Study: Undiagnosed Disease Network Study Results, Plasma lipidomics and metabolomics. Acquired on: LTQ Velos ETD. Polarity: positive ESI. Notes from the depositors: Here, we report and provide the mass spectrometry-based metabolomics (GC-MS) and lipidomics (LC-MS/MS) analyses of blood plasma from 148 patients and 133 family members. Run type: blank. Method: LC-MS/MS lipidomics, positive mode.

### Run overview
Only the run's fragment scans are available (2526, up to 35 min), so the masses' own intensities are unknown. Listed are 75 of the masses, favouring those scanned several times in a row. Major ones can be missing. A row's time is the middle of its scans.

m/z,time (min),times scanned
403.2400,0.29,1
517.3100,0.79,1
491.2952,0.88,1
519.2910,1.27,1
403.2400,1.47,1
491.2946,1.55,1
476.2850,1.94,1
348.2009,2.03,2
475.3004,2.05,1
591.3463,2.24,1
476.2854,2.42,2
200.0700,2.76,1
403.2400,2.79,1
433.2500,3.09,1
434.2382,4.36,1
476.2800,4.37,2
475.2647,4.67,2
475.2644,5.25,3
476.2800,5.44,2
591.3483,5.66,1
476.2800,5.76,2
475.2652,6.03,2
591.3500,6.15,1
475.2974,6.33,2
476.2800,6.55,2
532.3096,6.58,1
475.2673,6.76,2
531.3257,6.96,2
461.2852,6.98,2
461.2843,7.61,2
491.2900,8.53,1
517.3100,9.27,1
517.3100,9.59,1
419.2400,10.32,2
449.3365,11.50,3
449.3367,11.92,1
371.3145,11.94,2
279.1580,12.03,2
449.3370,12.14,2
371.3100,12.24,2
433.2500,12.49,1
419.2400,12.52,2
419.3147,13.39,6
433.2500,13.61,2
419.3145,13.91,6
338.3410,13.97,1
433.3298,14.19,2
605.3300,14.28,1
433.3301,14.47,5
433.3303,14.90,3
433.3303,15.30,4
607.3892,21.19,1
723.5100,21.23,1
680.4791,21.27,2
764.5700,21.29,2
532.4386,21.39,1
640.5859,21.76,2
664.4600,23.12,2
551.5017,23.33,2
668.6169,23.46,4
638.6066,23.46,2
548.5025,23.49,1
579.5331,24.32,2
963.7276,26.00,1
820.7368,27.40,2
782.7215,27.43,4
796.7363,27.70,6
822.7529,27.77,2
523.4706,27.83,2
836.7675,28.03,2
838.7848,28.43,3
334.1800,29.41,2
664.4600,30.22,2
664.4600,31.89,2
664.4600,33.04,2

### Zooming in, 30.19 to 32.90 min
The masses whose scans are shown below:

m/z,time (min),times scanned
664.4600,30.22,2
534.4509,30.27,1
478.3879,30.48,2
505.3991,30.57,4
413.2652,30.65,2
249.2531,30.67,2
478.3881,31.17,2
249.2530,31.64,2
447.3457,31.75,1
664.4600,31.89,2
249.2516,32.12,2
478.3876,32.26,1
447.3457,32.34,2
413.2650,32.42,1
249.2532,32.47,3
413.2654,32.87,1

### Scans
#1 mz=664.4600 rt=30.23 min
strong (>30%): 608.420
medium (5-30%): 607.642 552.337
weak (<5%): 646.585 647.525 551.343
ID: Best ion formula, uncertain: C42H64O4P+. The selected precursor is its M+1 isotope peak.

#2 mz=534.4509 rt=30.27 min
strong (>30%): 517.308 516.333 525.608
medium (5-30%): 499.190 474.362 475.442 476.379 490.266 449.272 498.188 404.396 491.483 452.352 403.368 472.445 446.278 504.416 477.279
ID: Best ion formula, uncertain: C33H60NO4+. This scan alone may not settle the call. Much of the strong signal is not assigned to this ion.

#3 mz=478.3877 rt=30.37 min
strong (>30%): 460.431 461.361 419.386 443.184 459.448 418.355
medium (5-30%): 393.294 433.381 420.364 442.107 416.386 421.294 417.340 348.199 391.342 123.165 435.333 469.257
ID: Best ion formula, uncertain: C29H52NO4+. This scan alone may not settle the call.

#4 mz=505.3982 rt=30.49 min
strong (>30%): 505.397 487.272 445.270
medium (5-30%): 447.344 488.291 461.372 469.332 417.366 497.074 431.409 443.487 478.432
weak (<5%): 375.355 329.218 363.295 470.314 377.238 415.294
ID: Best ion formula, uncertain: C30H53N2O4+. This scan alone may not settle the call.

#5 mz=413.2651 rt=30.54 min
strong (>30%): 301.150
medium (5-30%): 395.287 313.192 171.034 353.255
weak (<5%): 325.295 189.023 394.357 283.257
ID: Best ion formula, uncertain: C24H38NaO4+. This scan alone may not settle the call.

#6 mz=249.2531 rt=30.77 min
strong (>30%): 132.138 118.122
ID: Low-mass fragments fit 132.138 C7H18NO+, 118.122 C6H16NO+.

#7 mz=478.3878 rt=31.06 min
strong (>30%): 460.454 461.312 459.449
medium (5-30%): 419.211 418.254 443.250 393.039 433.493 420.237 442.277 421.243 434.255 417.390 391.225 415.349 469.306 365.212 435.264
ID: Best ion formula, uncertain: C29H52NO4+. This scan alone may not settle the call. Much of the strong signal is not assigned to this ion.

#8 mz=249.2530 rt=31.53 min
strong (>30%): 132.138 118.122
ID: Low-mass fragments fit 132.138 C7H18NO+, 118.122 C6H16NO+.

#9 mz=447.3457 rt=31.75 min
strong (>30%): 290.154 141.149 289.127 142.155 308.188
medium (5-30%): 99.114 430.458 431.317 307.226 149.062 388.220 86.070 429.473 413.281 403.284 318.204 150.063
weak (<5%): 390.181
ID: Best ion formula, uncertain: C28H47O4+. This scan alone may not settle the call. Much of the strong signal is not assigned to this ion.

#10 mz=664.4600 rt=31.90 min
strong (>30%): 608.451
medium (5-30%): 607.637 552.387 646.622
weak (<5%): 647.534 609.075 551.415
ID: Ranked ion formulas (unconfirmed): C34H66NO11+, score 0.09.

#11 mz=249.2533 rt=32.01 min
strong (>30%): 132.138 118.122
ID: Low-mass fragments fit 132.138 C7H18NO+, 118.122 C6H16NO+.

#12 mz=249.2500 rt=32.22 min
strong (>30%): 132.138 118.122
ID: Unassigned.

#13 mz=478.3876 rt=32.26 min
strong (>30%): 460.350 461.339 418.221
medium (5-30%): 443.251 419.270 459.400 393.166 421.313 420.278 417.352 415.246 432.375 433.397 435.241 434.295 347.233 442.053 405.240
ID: Best ion formula, uncertain: C29H52NO4+. This scan alone may not settle the call.

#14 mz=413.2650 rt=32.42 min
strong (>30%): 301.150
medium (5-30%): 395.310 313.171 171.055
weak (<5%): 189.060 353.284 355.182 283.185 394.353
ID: Best ion formula, uncertain: C24H38NaO4+. This scan alone may not settle the call.

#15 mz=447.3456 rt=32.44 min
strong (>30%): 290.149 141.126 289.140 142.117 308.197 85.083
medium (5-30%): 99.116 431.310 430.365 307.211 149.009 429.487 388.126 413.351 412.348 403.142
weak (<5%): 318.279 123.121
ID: Best ion formula, uncertain: C28H47O4+.

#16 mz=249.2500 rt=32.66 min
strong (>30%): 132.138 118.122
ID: Unknown.

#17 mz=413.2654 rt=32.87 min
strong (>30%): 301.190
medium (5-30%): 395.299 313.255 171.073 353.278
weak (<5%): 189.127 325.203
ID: C24H38NaO4+; most likely C24H38O4 as [M+Na]+. No structure assigned. Another ion of the same compound would help confirm this. Confidence 0.74.

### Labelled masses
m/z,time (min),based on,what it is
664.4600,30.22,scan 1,perhaps an isotope peak of C42H64O4P+
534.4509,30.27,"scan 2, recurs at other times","tentatively C33H60NO4+ (the spectrum may be mixed) (perhaps background, or a peak's tail)"
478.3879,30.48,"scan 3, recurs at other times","tentatively C29H52NO4+ (perhaps background, or a peak's tail)"
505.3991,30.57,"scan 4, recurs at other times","tentatively C30H53N2O4+ (perhaps background, or a peak's tail)"
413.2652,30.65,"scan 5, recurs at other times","tentatively C24H38NaO4+ (perhaps background, or a peak's tail)"
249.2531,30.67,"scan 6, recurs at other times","unknown (perhaps background, or a peak's tail)"
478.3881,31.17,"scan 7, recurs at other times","tentatively C29H52NO4+ (the spectrum may be mixed) (perhaps background, or a peak's tail)"
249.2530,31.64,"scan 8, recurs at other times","unknown (perhaps background, or a peak's tail)"
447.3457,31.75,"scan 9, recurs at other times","tentatively C28H47O4+ (the spectrum may be mixed) (perhaps background, or a peak's tail)"
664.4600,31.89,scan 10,unknown
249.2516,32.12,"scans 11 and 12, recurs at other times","unknown (perhaps background, or a peak's tail)"
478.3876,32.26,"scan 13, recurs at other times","tentatively C29H52NO4+ (perhaps background, or a peak's tail)"
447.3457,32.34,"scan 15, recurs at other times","tentatively C28H47O4+ (perhaps background, or a peak's tail)"
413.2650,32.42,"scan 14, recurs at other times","tentatively C24H38NaO4+ (perhaps background, or a peak's tail)"
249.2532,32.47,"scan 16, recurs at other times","unknown (perhaps background, or a peak's tail)"
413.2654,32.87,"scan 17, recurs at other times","probably C24H38O4 [M+Na]+ (perhaps background, or a peak's tail)"